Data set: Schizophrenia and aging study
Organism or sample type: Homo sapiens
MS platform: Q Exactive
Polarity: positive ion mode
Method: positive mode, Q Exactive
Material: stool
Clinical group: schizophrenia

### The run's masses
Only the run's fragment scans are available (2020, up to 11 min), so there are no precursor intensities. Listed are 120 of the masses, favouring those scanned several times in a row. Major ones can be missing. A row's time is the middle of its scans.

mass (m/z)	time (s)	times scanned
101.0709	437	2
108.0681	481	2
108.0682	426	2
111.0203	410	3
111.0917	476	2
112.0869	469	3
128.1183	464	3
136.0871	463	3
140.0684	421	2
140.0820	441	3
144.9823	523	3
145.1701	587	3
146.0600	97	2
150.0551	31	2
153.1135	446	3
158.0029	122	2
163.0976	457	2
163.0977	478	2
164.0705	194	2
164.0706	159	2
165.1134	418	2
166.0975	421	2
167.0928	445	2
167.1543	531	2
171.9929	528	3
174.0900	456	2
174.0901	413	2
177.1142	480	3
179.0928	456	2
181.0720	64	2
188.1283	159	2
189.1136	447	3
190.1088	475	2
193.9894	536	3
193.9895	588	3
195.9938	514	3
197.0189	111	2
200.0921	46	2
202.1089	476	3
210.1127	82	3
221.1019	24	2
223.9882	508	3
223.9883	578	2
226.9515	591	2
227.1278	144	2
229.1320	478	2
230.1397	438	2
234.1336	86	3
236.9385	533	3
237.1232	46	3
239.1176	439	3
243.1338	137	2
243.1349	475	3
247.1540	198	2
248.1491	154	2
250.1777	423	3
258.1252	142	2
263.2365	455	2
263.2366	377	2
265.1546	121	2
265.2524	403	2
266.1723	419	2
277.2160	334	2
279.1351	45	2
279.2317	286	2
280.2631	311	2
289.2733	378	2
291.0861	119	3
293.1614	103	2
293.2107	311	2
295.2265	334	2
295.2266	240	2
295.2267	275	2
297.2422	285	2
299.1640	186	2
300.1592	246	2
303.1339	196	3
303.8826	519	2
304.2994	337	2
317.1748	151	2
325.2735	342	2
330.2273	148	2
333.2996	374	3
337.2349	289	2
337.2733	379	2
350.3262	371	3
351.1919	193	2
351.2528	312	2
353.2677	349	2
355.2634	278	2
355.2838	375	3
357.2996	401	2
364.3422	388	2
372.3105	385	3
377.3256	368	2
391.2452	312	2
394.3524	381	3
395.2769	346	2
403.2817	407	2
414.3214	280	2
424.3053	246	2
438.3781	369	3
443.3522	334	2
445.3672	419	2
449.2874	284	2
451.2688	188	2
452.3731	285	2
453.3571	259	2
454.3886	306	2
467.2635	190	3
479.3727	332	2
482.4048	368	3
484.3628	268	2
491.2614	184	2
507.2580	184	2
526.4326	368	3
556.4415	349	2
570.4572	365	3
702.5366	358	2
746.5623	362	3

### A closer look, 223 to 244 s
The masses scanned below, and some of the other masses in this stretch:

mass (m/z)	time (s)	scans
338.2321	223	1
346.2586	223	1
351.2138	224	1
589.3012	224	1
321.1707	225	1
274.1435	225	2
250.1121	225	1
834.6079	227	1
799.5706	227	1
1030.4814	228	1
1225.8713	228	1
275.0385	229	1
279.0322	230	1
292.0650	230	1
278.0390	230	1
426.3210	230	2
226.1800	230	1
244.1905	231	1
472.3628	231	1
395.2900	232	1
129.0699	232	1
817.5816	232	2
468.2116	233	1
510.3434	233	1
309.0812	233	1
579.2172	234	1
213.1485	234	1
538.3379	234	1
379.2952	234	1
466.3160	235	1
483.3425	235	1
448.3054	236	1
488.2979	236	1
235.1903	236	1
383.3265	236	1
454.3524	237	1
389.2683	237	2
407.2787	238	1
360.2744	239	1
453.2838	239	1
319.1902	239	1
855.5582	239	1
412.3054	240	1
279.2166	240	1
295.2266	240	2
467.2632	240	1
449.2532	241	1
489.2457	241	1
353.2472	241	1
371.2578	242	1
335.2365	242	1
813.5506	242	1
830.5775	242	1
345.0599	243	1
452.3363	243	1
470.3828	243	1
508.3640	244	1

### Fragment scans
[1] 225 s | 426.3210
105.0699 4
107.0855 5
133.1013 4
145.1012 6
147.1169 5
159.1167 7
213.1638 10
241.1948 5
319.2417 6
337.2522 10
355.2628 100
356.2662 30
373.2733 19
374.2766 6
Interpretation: Neutral formula C24H40O5 ([M+NH4]+); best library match cholic acid, SMILES CC(CCC(=O)O)C1CCC2C3C(O)CC4CC(O)CCC4(C)C3CC(O)C12C.
Peaks: 373.2733 = C24H37O3+ loss of 2 H2O + NH3; 355.2628 = C24H35O2+; 337.2522 = C24H33O+; 213.1638 = C16H21+; 159.1167 = C12H15+; 147.1169 = C11H15+; 145.1012 = C11H13+; 133.1013 = C10H13+; 107.0855 = C8H11+; 105.0699 = C8H9+

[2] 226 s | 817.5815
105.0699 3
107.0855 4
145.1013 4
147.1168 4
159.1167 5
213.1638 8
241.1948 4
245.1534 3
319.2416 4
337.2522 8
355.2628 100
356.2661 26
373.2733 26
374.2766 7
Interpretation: Ion formula C48H81O10+; adduct and structure open. (p = 1.00).
Peaks: 373.2733 = C24H37O3+; 355.2628 = C24H35O2+; 337.2522 = C24H33O+; 319.2416 = C24H31+; 241.1948 = C18H25+; 213.1638 = C16H21+; 159.1167 = C12H15+; 145.1013 = C11H13+

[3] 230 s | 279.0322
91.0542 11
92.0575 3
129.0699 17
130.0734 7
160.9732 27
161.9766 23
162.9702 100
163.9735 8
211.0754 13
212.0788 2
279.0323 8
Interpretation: Small ions: 129.0699 C10H9+, 91.0542 C7H7+. Tentative formulas, best first: C13H9ClFN2O2+ 0.11.

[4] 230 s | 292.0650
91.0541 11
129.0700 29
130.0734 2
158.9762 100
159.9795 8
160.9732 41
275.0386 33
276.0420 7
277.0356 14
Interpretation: Ion formula C16H16Cl2N+; adduct and structure open. (p = 0.99).
Peaks: 275.0386 = C16H13Cl2+ loss of NH3; 158.9762 = C7H5Cl2+; 129.0700 = C10H9+; 91.0541 = C7H7+

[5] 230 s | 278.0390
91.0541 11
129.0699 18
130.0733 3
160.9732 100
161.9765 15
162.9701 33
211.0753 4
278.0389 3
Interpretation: Likely inorganic or metal-containing ion. (p = 0.80)

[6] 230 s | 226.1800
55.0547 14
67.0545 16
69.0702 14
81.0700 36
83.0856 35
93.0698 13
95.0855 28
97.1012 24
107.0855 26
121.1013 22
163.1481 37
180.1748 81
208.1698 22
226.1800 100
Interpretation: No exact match. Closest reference: FA 13:1;O2 ([M+H-H2O]+ 227.1642), shifted by -0.9840 (+HN -O). (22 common, 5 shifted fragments) Ion formula C13H24NO2+. Most simply O replaced by NH (such as acid to amide), position undetermined. Treat the relationship as a lead only.
Peaks: 226.1800 = C13H24NO2+ (precursor); 180.1748 = C12H22N+ loss of CH2O2; 163.1481 = C12H19+ loss of CH5NO2; 121.1013 = C9H13+; 107.0855 = C8H11+; 97.1012 = C7H13+; 95.0855 = C7H11+; 93.0698 = C7H9+; 83.0856 = C6H11+; 81.0700 = C6H9+; 69.0702 = C5H9+; 67.0545 = C5H7+; 55.0547 = C4H7+

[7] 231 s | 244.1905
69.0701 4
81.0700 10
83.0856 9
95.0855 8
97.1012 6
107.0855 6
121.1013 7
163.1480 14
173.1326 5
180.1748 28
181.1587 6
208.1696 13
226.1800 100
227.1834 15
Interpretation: C13H26NO3+; most likely C13H25NO3 as [M+H]+. No structure assigned. (p = 0.98).
Structure candidates for C13H25NO3 [M+H]+, most likely first: 13-amino-13-oxotridecanoic acid, NC(=O)CCCCCCCCCCCC(=O)O (in silico), p=21%; not listed, p=79%
Peaks: 226.1800 = C13H24NO2+ loss of H2O; 208.1696 = C13H22NO+ loss of 2 H2O; 181.1587 = C12H21O+ loss of CH5NO2; 180.1748 = C12H22N+ loss of CH2O2 + H2O; 173.1326 = C13H17+; 163.1480 = C12H19+; 121.1013 = C9H13+; 107.0855 = C8H11+; 97.1012 = C7H13+; 95.0855 = C7H11+; 83.0856 = C6H11+; 81.0700 = C6H9+; 69.0701 = C5H9+

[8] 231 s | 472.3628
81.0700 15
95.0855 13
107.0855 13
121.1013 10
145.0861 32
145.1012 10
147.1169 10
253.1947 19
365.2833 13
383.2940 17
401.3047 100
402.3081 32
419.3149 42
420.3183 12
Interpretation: C26H50NO6+; most likely C26H46O6 as [M+NH4]+. No structure assigned. (p = 0.88).
Structure candidates for C26H46O6 [M+NH4]+, most likely first: 27-Norcholestanehexol, CC(CCC(O)C(O)CO)C1CCC2C3C(O)CC4CC(O)CCC4(C)C3CC(O)C12C, p=44%; not listed, p=56%
Peaks: 419.3149 = C26H43O4+ loss of 2 H2O + NH3; 401.3047 = C26H41O3+; 383.2940 = C26H39O2+; 253.1947 = C19H25+; 147.1169 = C11H15+; 145.1012 = C11H13+; 145.0861 = C7H13O3+; 121.1013 = C9H13+; 107.0855 = C8H11+; 95.0855 = C7H11+; 81.0700 = C6H9+

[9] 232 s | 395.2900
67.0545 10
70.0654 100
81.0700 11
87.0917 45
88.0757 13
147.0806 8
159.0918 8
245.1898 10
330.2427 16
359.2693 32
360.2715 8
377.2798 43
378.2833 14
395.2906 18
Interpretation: C22H39N2O4+; most likely C22H38N2O4 as [M+H]+. No structure assigned. (p = 0.84).
Peaks: 395.2906 = C22H39N2O4+ (precursor); 377.2798 = C22H37N2O3+ loss of H2O; 359.2693 = C22H35N2O2+ loss of 2 H2O; 330.2427 = C21H32NO2+; 245.1898 = C17H25O+; 159.0918 = C10H11N2+; 147.0806 = C10H11O+; 88.0757 = C4H10NO+; 87.0917 = C4H11N2+; 81.0700 = C6H9+; 70.0654 = C4H8N+; 67.0545 = C5H7+

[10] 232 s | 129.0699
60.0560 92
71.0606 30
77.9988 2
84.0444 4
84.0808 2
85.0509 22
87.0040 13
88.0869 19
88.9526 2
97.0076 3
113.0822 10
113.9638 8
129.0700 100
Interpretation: Ion formula C10H9+; adduct and structure open. May be an in-source fragment. Much of the strong signal is not assigned to this ion.

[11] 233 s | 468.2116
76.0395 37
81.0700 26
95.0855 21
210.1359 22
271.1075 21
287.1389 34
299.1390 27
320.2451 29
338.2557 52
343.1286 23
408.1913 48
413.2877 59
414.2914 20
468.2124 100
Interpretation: C25H30N3O6+; most likely C25H29N3O6 as [M+H]+. No structure assigned. A better scan would help confirm this. (p = 0.89).
Peaks: 468.2124 = C25H30N3O6+ (precursor); 408.1913 = C23H26N3O4+ loss of C2H4O2; 343.1286 = C18H19N2O5+; 299.1390 = C17H19N2O3+; 287.1389 = C16H19N2O3+; 271.1075 = C15H15N2O3+; 210.1359 = C11H18N2O2+•; 95.0855 = C7H11+; 81.0700 = C6H9+; 76.0395 = C2H6NO2+

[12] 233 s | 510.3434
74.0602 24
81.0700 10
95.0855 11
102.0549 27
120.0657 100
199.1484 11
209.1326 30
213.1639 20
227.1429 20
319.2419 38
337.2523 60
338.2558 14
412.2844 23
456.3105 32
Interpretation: Level 3: C28H47NO7 | [M+H]+ | Thr-CA or isomer | C1CC2C3C(O)CC4CC(O)CCC4(C)C3CC(O)C2(C)C1C(C)CCC(=O)NC(C(=O)O)C(C)O Ambiguous: Thr-bMCA (CC(O)C(NC(=O)CCC(C)C1CCC2C3C(O)C(O)C4CC(O)CCC4(C)C3CCC12C)C(=O)O) fits too.
Peaks: 456.3105 = C28H42NO4+ loss of 3 H2O; 227.1429 = C16H19O+; 213.1639 = C16H21+; 209.1326 = C16H17+; 199.1484 = C15H19+; 120.0657 = C4H10NO3+; 102.0549 = C4H8NO2+; 95.0855 = C7H11+

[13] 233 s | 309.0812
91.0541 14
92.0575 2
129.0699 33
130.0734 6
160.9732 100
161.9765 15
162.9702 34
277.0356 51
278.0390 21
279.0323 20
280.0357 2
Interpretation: Small ions: 91.0541 C7H7+.

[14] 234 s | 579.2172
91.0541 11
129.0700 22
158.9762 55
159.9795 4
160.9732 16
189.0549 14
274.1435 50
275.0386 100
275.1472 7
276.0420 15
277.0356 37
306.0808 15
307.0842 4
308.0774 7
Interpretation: Small ions: 129.0700 C10H9+, 91.0541 C7H7+.

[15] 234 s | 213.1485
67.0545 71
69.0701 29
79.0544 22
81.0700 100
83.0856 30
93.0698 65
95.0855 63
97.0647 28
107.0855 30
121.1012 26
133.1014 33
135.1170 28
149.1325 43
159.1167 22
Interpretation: Ion formula C12H21O3+; adduct and structure open. (p = 1.00).
Peaks: 159.1167 = C12H15+ loss of 3 H2O; 149.1325 = C11H17+ loss of CH2O2 + H2O; 135.1170 = C10H15+ loss of C2H6O3; 133.1014 = C10H13+; 121.1012 = C9H13+ loss of C3H8O3; 107.0855 = C8H11+; 97.0647 = C6H9O+; 95.0855 = C7H11+; 93.0698 = C7H9+; 83.0856 = C6H11+; 81.0700 = C6H9+; 79.0544 = C6H7+; 69.0701 = C5H9+; 67.0545 = C5H7+

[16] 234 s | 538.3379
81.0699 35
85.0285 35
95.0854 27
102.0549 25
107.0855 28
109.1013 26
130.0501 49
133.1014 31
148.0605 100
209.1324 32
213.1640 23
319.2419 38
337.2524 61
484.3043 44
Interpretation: [M+H]+ of C29H47NO8. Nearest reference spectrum Glu-CA, CC(CCC(=O)NC(CCC(=O)O)C(=O)O)C1CCC2C3C(O)CC4CC(O)CCC4(C)C3CC(O)C12C; the fit is partial, so an isomer is as likely. The isomer Glu-aMCA (CC(CCC(=O)NC(CCC(=O)O)C(=O)O)C1CCC2C3C(O)C(O)C4CC(O)CCC4(C)C3CCC12C) fits about as well.
Peaks: 484.3043 = C26H44O8+•; 213.1640 = C16H21+; 209.1324 = C16H17+; 148.0605 = C5H10NO4+; 133.1014 = C10H13+; 130.0501 = C5H8NO3+; 109.1013 = C8H13+; 107.0855 = C8H11+; 102.0549 = C4H8NO2+; 95.0854 = C7H11+; 81.0699 = C6H9+

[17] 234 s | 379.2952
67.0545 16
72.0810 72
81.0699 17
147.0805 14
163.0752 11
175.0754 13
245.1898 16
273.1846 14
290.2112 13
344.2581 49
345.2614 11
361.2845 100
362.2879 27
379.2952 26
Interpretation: C22H39N2O3+; most likely C22H38N2O3 as [M+H]+. No structure assigned. (p = 0.89).
Peaks: 379.2952 = C22H39N2O3+ (precursor); 361.2845 = C22H37N2O2+ loss of H2O; 344.2581 = C22H34NO2+ loss of H2O + NH3; 290.2112 = C18H28NO2+ loss of C4H11NO; 245.1898 = C17H25O+; 175.0754 = C11H11O2+; 163.0752 = C10H11O2+; 147.0805 = C10H11O+; 81.0699 = C6H9+; 72.0810 = C4H10N+; 67.0545 = C5H7+

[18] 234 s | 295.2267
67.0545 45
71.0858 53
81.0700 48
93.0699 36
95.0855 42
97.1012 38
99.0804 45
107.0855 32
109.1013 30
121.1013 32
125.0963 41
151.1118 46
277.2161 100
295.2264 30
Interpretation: Ion formula C18H31O3+; adduct and structure open. (p = 1.00).
Peaks: 295.2264 = C18H31O3+ (precursor); 277.2161 = C18H29O2+ loss of H2O; 151.1118 = C10H15O+; 125.0963 = C8H13O+; 121.1013 = C9H13+; 109.1013 = C8H13+; 107.0855 = C8H11+; 99.0804 = C6H11O+; 97.1012 = C7H13+; 95.0855 = C7H11+; 93.0699 = C7H9+; 81.0700 = C6H9+; 71.0858 = C5H11+; 67.0545 = C5H7+

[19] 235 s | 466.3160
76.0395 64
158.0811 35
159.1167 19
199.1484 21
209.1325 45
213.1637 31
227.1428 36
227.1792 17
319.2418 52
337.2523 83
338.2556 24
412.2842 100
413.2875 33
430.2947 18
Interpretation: glycocholic acid, C26H43NO6, [M+H]+, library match (level 2). SMILES CC(CCC(=O)NCC(=O)O)C1CCC2C3C(O)CC4CC(O)CCC4(C)C3CC(O)C12C.
Peaks: 430.2947 = C26H40NO4+ loss of 2 H2O; 412.2842 = C26H38NO3+ loss of 3 H2O; 337.2523 = C24H33O+; 319.2418 = C24H31+; 227.1792 = C17H23+; 227.1428 = C16H19O+; 213.1637 = C16H21+; 209.1325 = C16H17+; 199.1484 = C15H19+; 159.1167 = C12H15+; 158.0811 = C7H12NO3+ (*C(C)CCC(=O)NCC(=O)O); 76.0395 = C2H6NO2+

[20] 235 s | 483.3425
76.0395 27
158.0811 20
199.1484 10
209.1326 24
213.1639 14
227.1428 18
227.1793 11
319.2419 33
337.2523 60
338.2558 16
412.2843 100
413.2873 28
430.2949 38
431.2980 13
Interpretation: Appears at about the same time as scan 19, and the two masses fit one molecule, C26H43NO6, as [M+H]+ there and [M+NH4]+ here. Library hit: glycocholic acid; C26H43NO6; [M+NH4]+; CC(CCC(=O)NCC(=O)O)C1CCC2C3C(O)CC4CC(O)CCC4(C)C3CC(O)C12C.
Peaks: 430.2949 = C26H40NO4+ loss of 2 H2O + NH3; 412.2843 = C26H38NO3+; 337.2523 = C24H33O+; 319.2419 = C24H31+; 227.1793 = C17H23+; 227.1428 = C16H19O+; 213.1639 = C16H21+; 209.1326 = C16H17+; 199.1484 = C15H19+; 158.0811 = C7H12NO3+ (*C(C)CCC(=O)NCC(=O)O); 76.0395 = C2H6NO2+

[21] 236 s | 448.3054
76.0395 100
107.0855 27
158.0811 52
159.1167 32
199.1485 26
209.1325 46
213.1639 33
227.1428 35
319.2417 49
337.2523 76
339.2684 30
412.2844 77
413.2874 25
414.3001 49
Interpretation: Comes out with scan 19, and together they fit one molecule, C26H43NO6, as [M+H]+ there and [M+H-H2O]+ here. The ion is then C26H42NO5+.
Peaks: 412.2844 = C26H38NO3+ loss of 2 H2O; 339.2684 = C24H35O+; 337.2523 = C24H33O+; 319.2417 = C24H31+; 227.1428 = C16H19O+; 213.1639 = C16H21+; 209.1325 = C16H17+; 199.1485 = C15H19+; 159.1167 = C12H15+; 158.0811 = C7H12NO3+; 107.0855 = C8H11+; 76.0395 = C2H6NO2+

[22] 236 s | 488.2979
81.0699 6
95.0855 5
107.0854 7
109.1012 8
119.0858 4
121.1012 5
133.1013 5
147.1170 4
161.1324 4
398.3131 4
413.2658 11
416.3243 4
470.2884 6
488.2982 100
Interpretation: Elutes with scan 19, and the two masses fit one molecule, C26H43NO6, as [M+H]+ there and [M+Na]+ here. That would make the ion C26H43NNaO6+.
Peaks: 488.2982 = C26H43NNaO6+ (precursor); 470.2884 = C26H41NNaO5+ loss of H2O; 413.2658 = C24H38NaO4+ loss of C2H5NO2; 161.1324 = C12H17+; 147.1170 = C11H15+; 133.1013 = C10H13+; 121.1012 = C9H13+; 119.0858 = C9H11+; 109.1012 = C8H13+; 107.0854 = C8H11+; 95.0855 = C7H11+; 81.0699 = C6H9+

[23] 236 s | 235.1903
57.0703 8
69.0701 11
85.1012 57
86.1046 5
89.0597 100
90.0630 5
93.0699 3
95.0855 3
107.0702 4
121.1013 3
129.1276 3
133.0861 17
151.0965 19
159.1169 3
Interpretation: [M+H]+ of C12H26O4; best candidate, uncertain: 2-[2-(2-hexoxyethoxy)ethoxy]ethanol, CCCCCCOCCOCCOCCO. (p = 0.55). Likely class: Organooxygen compounds.
Structure candidates for C12H26O4 [M+H]+, most likely first: 2-[2-(2-hexoxyethoxy)ethoxy]ethanol, CCCCCCOCCOCCOCCO, p=55%; 2-[2-[2-(4-methylpentoxy)ethoxy]ethoxy]ethanol, CC(C)CCCOCCOCCOCCO, p=11%; CCC(C)CCOCCOCCOCCO (in silico), p=3%; not listed, p=31%
Peaks: 151.0965 = C6H15O4+ loss of C6H12; 133.0861 = C6H13O3+; 89.0597 = C4H9O2+; 85.1012 = C6H13+; 69.0701 = C5H9+; 57.0703 = C4H9+

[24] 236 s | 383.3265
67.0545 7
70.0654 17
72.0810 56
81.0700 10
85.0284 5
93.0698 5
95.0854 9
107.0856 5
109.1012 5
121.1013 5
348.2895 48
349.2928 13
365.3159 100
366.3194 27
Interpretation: C22H43N2O3+; most likely C22H42N2O3 as [M+H]+. No structure assigned. (p = 0.96).
Peaks: 365.3159 = C22H41N2O2+ loss of H2O; 348.2895 = C22H38NO2+ loss of H2O + NH3; 121.1013 = C9H13+; 109.1012 = C8H13+; 107.0856 = C8H11+; 95.0854 = C7H11+; 93.0698 = C7H9+; 85.0284 = C4H5O2+; 81.0700 = C6H9+; 72.0810 = C4H10N+; 70.0654 = C4H8N+; 67.0545 = C5H7+

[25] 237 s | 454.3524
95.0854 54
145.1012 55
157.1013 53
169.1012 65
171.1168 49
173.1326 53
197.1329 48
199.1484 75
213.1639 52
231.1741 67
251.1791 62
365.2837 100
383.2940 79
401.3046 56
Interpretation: C26H48NO5+; most likely C26H44O5 as [M+NH4]+. No structure assigned. (p = 0.84).
Peaks: 401.3046 = C26H41O3+ loss of 2 H2O + NH3; 383.2940 = C26H39O2+; 365.2837 = C26H37O+; 231.1741 = C16H23O+; 213.1639 = C16H21+; 199.1484 = C15H19+; 197.1329 = C15H17+; 173.1326 = C13H17+; 171.1168 = C13H15+; 169.1012 = C13H13+; 157.1013 = C12H13+; 145.1012 = C11H13+; 95.0854 = C7H11+

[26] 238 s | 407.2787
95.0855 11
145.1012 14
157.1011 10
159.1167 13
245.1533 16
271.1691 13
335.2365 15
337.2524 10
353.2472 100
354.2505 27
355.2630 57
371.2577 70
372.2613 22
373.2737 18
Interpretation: Ion formula C24H39O5+; adduct and structure open. (p = 1.00).
Peaks: 371.2577 = C24H35O3+ loss of 2 H2O; 353.2472 = C24H33O2+ loss of 3 H2O; 335.2365 = C24H31O+; 245.1533 = C16H21O2+; 159.1167 = C12H15+; 157.1011 = C12H13+; 145.1012 = C11H13+; 95.0855 = C7H11+

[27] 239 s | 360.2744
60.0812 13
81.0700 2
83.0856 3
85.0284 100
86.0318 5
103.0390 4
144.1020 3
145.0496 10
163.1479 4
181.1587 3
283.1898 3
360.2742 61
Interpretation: CAR 12:0;O, C19H37NO5, [M+H]+; acylcarnitine by its class-specific fragments.
Peaks: 360.2742 = C19H38NO5+ (precursor); 145.0496 = C6H9O4+; 103.0390 = C4H7O3+; 85.0284 = C4H5O2+; 60.0812 = C3H10N+

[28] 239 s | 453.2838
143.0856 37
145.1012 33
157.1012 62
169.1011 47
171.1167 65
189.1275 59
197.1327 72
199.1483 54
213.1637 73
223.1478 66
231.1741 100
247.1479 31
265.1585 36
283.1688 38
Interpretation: C25H41O7+; most likely C25H40O7 as [M+H]+. No structure assigned. (p = 0.97).
Structure candidates for C25H40O7 [M+H]+, most likely first: CCC(C)(C)C(=O)OC1CC(CO)C=C2C=CC(C)C(CCC(O)CC(O)CC(=O)O)C21, p=20%; CCC(C)(C)C(=O)OC1CC(C)C(O)C2=CC(O)C(C)C(CCC3CC(O)CC(=O)O3)C21, p=9%; not listed, p=71%
Peaks: 247.1479 = C19H19+; 231.1741 = C16H23O+; 223.1478 = C17H19+; 213.1637 = C16H21+; 199.1483 = C15H19+; 197.1327 = C15H17+; 189.1275 = C13H17O+; 171.1167 = C13H15+; 169.1011 = C13H13+; 157.1012 = C12H13+; 145.1012 = C11H13+; 143.0856 = C11H11+

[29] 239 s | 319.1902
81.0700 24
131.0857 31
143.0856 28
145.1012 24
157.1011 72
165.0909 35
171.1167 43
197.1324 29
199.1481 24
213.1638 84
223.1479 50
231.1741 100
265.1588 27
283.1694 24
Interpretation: Ion formula C19H27O4+; adduct and structure open. (p = 1.00).
Peaks: 283.1694 = C19H23O2+ loss of 2 H2O; 265.1588 = C19H21O+ loss of 3 H2O; 231.1741 = C16H23O+ loss of C3H4O3; 223.1479 = C17H19+; 213.1638 = C16H21+; 199.1481 = C15H19+; 197.1324 = C15H17+; 171.1167 = C13H15+; 165.0909 = C10H13O2+; 157.1011 = C12H13+; 145.1012 = C11H13+; 143.0856 = C11H11+; 131.0857 = C10H11+; 81.0700 = C6H9+

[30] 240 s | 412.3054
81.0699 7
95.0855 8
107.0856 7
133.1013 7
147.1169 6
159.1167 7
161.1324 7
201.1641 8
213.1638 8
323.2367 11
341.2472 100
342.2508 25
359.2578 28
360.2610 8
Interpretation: Ion formula C23H42NO5+; adduct and structure open. (p = 1.00).
Peaks: 359.2578 = C23H35O3+ loss of 2 H2O + NH3; 341.2472 = C23H33O2+; 323.2367 = C23H31O+; 213.1638 = C16H21+; 201.1641 = C15H21+; 161.1324 = C12H17+; 159.1167 = C12H15+; 147.1169 = C11H15+; 133.1013 = C10H13+; 107.0856 = C8H11+; 95.0855 = C7H11+; 81.0699 = C6H9+

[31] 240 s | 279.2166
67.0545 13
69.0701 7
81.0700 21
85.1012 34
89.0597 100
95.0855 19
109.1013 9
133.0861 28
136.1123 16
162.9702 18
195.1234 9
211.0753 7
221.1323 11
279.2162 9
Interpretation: C14H31O5+; most likely C14H30O5 as [M+H]+. No structure assigned. (p = 0.90).
Structure candidates for C14H30O5 [M+H]+, most likely first: 2-[2-[2-(2-hexoxyethoxy)ethoxy]ethoxy]ethanol, CCCCCCOCCOCCOCCOCCO (in silico), p=12%; 2-[2-[2-[2-(4-methylpentoxy)ethoxy]ethoxy]ethoxy]ethanol, CC(C)CCCOCCOCCOCCOCCO, p=10%; 2-[2-[2-[2-(3-methylpentoxy)ethoxy]ethoxy]ethoxy]ethanol, CCC(C)CCOCCOCCOCCOCCO, p=5%; not listed, p=73%
Peaks: 279.2162 = C14H31O5+ (precursor); 195.1234 = C8H19O5+ loss of C6H12; 133.0861 = C6H13O3+; 109.1013 = C8H13+; 95.0855 = C7H11+; 89.0597 = C4H9O2+; 85.1012 = C6H13+; 81.0700 = C6H9+; 69.0701 = C5H9+; 67.0545 = C5H7+

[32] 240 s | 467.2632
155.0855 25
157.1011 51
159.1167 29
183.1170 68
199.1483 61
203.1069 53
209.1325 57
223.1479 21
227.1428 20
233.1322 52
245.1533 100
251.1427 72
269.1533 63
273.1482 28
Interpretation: C25H39O8+; most likely C25H38O8 as [M+H]+. No structure assigned. (p = 0.96).
Peaks: 273.1482 = C17H21O3+; 251.1427 = C18H19O+; 245.1533 = C16H21O2+; 233.1322 = C18H17+; 227.1428 = C16H19O+; 223.1479 = C17H19+; 209.1325 = C16H17+; 203.1069 = C13H15O2+; 199.1483 = C15H19+; 183.1170 = C14H15+; 159.1167 = C12H15+; 157.1011 = C12H13+; 155.0855 = C12H11+

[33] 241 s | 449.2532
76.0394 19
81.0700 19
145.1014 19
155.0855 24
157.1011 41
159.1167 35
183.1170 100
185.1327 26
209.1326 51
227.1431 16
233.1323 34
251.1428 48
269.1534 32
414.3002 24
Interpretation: Elutes with scan 32, and together they fit one molecule, C25H38O8, as [M+H]+ there and [M+H-H2O]+ here. From this scan alone: Tentatively CCC(C)(C)C(=O)OC1CC(C(=O)O)C=C2C=CC(C)C(CCC3CC(O)CC(=O)O3)C21 or a related isomer (C25H36O7, [M+H]+). (p = 0.50).
Structure candidates for C25H36O7 [M+H]+, most likely first: CCC(C)(C)C(=O)OC1CC(C(=O)O)C=C2C=CC(C)C(CCC3CC(O)CC(=O)O3)C21, p=26%; CCC(C)(C)C(=O)OC1(C(=O)O)CC=CC2=CCC(C)C(CCC3CC(O)CC(=O)O3)C21, p=5%; not listed, p=69%
Peaks: 269.1534 = C18H21O2+; 233.1323 = C18H17+; 227.1431 = C16H19O+; 209.1326 = C16H17+; 185.1327 = C14H17+; 183.1170 = C14H15+; 159.1167 = C12H15+; 157.1011 = C12H13+; 155.0855 = C12H11+; 145.1014 = C11H13+; 81.0700 = C6H9+

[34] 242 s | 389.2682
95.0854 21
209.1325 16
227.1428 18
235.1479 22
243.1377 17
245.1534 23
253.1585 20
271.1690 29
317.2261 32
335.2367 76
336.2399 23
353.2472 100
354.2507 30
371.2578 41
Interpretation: Ion formula C24H37O4+; adduct and structure open. (p = 1.00).
Peaks: 371.2578 = C24H35O3+ loss of H2O; 353.2472 = C24H33O2+ loss of 2 H2O; 335.2367 = C24H31O+ loss of 3 H2O; 317.2261 = C24H29+; 271.1690 = C18H23O2+; 245.1534 = C16H21O2+; 243.1377 = C16H19O2+; 227.1428 = C16H19O+; 209.1325 = C16H17+; 95.0854 = C7H11+

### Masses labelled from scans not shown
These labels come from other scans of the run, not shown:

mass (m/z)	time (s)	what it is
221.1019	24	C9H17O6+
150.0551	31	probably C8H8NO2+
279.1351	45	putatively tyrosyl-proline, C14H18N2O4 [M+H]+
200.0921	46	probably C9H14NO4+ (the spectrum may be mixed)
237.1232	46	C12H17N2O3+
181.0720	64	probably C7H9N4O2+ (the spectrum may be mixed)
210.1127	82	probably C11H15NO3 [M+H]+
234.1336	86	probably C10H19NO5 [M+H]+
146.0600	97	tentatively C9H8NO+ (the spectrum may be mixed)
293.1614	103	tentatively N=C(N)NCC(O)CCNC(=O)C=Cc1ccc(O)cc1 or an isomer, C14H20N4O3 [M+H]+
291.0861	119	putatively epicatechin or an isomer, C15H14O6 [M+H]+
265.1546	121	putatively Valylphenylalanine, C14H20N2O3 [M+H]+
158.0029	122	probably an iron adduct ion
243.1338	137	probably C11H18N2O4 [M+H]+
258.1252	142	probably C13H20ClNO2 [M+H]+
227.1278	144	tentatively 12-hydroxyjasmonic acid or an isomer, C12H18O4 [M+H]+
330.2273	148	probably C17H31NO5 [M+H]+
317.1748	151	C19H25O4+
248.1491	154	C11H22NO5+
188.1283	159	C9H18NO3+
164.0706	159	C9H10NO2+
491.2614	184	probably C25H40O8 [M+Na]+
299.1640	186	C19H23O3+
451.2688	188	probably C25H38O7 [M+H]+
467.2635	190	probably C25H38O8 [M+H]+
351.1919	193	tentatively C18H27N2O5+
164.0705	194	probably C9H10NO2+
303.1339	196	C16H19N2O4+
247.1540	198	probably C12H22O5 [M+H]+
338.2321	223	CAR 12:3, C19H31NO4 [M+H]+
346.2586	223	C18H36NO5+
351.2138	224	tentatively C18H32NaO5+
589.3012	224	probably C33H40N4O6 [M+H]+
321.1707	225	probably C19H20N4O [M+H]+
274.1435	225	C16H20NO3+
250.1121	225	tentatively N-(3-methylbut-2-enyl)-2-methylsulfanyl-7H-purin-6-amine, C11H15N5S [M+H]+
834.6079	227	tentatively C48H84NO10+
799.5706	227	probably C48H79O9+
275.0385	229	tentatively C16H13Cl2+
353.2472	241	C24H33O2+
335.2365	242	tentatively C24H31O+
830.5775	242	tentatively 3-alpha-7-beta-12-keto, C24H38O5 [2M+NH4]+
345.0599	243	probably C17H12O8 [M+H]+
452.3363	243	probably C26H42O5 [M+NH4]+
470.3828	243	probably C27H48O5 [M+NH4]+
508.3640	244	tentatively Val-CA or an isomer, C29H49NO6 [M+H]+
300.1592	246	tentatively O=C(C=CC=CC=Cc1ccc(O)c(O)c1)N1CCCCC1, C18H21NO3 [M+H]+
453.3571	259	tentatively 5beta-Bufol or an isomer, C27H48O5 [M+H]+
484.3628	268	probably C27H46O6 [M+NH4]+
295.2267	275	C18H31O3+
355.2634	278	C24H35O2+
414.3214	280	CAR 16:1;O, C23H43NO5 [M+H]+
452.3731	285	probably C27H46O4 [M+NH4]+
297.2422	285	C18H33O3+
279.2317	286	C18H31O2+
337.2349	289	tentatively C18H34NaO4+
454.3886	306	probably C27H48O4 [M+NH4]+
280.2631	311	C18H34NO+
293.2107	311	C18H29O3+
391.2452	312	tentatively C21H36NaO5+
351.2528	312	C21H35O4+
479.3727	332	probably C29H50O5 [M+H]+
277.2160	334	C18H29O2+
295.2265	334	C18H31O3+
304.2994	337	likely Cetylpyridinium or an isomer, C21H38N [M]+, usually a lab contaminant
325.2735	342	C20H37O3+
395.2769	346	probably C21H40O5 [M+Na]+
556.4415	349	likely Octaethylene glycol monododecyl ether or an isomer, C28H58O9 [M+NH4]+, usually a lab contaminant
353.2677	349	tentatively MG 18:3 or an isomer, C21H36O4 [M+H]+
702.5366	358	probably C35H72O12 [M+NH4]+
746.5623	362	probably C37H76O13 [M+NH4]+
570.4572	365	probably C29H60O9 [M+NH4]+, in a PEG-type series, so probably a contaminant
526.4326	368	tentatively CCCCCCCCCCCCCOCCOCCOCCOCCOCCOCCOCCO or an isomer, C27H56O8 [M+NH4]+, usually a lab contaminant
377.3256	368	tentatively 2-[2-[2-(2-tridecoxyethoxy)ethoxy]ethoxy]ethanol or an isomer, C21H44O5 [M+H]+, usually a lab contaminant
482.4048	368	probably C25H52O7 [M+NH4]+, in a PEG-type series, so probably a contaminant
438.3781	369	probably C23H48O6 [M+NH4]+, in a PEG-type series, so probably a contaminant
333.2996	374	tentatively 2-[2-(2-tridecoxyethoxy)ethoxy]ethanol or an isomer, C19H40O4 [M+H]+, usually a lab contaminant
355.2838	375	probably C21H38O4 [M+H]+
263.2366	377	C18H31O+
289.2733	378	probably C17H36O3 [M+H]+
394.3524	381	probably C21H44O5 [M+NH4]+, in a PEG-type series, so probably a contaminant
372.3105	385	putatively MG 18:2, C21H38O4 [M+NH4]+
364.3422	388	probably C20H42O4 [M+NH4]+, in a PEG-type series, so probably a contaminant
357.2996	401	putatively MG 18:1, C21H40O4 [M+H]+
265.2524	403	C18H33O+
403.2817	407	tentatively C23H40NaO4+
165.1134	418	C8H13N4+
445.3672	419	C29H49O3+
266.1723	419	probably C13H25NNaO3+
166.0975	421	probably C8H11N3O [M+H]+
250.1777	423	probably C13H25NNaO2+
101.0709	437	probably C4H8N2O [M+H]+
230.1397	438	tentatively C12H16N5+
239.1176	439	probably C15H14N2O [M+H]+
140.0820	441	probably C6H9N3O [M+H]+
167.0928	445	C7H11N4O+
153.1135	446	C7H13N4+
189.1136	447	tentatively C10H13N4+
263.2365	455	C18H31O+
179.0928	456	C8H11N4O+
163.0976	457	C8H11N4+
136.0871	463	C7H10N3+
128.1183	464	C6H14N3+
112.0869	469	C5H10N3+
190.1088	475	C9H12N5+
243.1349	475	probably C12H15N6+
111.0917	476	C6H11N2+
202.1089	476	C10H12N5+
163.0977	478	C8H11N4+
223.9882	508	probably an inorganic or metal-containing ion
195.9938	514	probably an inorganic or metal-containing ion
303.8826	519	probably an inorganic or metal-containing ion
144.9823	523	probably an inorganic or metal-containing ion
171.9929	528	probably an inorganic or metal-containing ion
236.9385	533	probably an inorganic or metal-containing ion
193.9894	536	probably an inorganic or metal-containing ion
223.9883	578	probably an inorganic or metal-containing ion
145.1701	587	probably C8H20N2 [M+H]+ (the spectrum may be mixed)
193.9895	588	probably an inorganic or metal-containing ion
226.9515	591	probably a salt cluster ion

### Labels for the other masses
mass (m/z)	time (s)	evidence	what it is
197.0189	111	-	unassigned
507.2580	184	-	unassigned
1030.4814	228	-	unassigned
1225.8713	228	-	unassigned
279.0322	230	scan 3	unassigned
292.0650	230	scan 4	C16H16Cl2N+
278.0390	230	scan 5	probably an inorganic or metal-containing ion
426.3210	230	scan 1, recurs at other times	putatively cholic acid, C24H40O5 [M+NH4]+ (perhaps background, or a peak's tail)
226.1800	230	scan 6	C13H24NO2+
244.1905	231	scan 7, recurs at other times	probably C13H25NO3 [M+H]+ (perhaps background, or a peak's tail)
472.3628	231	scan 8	probably C26H46O6 [M+NH4]+
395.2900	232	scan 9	probably C22H38N2O4 [M+H]+
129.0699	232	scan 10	probably C10H9+ (the spectrum may be mixed)
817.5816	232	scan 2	C48H81O10+
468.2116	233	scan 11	probably C25H29N3O6 [M+H]+
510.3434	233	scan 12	tentatively Thr-CA or an isomer, C28H47NO7 [M+H]+
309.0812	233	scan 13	unassigned
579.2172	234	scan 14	unassigned
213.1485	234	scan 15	C12H21O3+
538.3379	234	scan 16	tentatively Glu-CA or an isomer, C29H47NO8 [M+H]+
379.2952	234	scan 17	probably C22H38N2O3 [M+H]+
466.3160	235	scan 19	putatively glycocholic acid, C26H43NO6 [M+H]+
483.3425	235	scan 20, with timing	probably [M+NH4]+ of the molecule that gives 466.3160 (putatively glycocholic acid)
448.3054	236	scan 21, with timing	probably [M+H-H2O]+ of the molecule that gives 466.3160 (putatively glycocholic acid)
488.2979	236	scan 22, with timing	probably [M+Na]+ of the molecule that gives 466.3160 (putatively glycocholic acid)
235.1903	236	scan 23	tentatively 2-[2-(2-hexoxyethoxy)ethoxy]ethanol, C12H26O4 [M+H]+, usually a lab contaminant
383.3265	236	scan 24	probably C22H42N2O3 [M+H]+
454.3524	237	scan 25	probably C26H44O5 [M+NH4]+
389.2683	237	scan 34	C24H37O4+
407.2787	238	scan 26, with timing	probably [M+H]+ of the molecule that gives 830.5775 (tentatively 3-alpha-7-beta-12-keto)
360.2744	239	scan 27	CAR 12:0;O, C19H37NO5 [M+H]+
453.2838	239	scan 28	probably C25H40O7 [M+H]+
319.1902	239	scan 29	C19H27O4+
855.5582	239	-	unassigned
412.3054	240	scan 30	C23H42NO5+
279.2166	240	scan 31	probably C14H30O5 [M+H]+
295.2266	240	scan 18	C18H31O3+
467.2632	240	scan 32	probably C25H38O8 [M+H]+
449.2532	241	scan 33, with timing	tentatively CCC(C)(C)C(=O)OC1CC(C(=O)O)C=C2C=CC(C)C(CCC3CC(O)CC(=O)O3)C21 or an isomer, C25H36O7 [M+H]+, though it may just be [M+H-H2O]+ of the molecule that gives 467.2632 (C25H38O8)
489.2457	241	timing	probably [M+Na]+ of the molecule that gives 467.2632 (C25H38O8)
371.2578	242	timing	probably [M+H-2H2O]+ of the molecule that gives 830.5775 (tentatively 3-alpha-7-beta-12-keto)
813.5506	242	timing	probably [2M+H]+ of the molecule that gives 830.5775 (tentatively 3-alpha-7-beta-12-keto)
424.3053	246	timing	probably [M+NH4]+ of the molecule that gives 830.5775 (tentatively 3-alpha-7-beta-12-keto)
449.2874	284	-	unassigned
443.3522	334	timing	probably [M+H-2H2O]+ of the molecule that gives 479.3727 (C29H50O5)
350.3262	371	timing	probably [M+NH4]+ of the molecule that gives 333.2996 (tentatively 2-[2-(2-tridecoxyethoxy)ethoxy]ethanol or an isomer), usually a lab contaminant
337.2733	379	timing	probably [M+H-H2O]+ of the molecule that gives 355.2838 (C21H38O4)
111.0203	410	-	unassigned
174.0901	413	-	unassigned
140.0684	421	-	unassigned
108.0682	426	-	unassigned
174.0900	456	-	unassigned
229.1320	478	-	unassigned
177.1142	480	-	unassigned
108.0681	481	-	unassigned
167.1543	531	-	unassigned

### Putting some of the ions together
- At 235 s, 4 masses probably come from one molecule, putatively glycocholic acid (C26H43NO6): 466.3160 [M+H]+, 488.2979 [M+Na]+, 483.3425 [M+NH4]+ and 448.3054 [M+H-H2O]+.
- At 240 s, 2 masses probably come from one molecule, C25H38O8: 467.2632 [M+H]+ and 489.2457 [M+Na]+.
- At 242 s, 5 masses probably come from one molecule, tentatively 3-alpha-7-beta-12-keto (C24H38O5): 830.5775 [2M+NH4]+, 407.2787 [M+H]+, 424.3053 [M+NH4]+, 371.2578 [M+H-2H2O]+ and 813.5506 [2M+H]+.
- At 332 s, 2 masses probably come from one molecule, C29H50O5: 479.3727 [M+H]+ and 443.3522 [M+H-2H2O]+.
- At 374 s, 2 masses probably come from one molecule, tentatively 2-[2-(2-tridecoxyethoxy)ethoxy]ethanol or an isomer (C19H40O4), usually a lab contaminant: 333.2996 [M+H]+ and 350.3262 [M+NH4]+.
- At 375 s, 2 masses probably come from one molecule, C21H38O4: 355.2838 [M+H]+ and 337.2733 [M+H-H2O]+.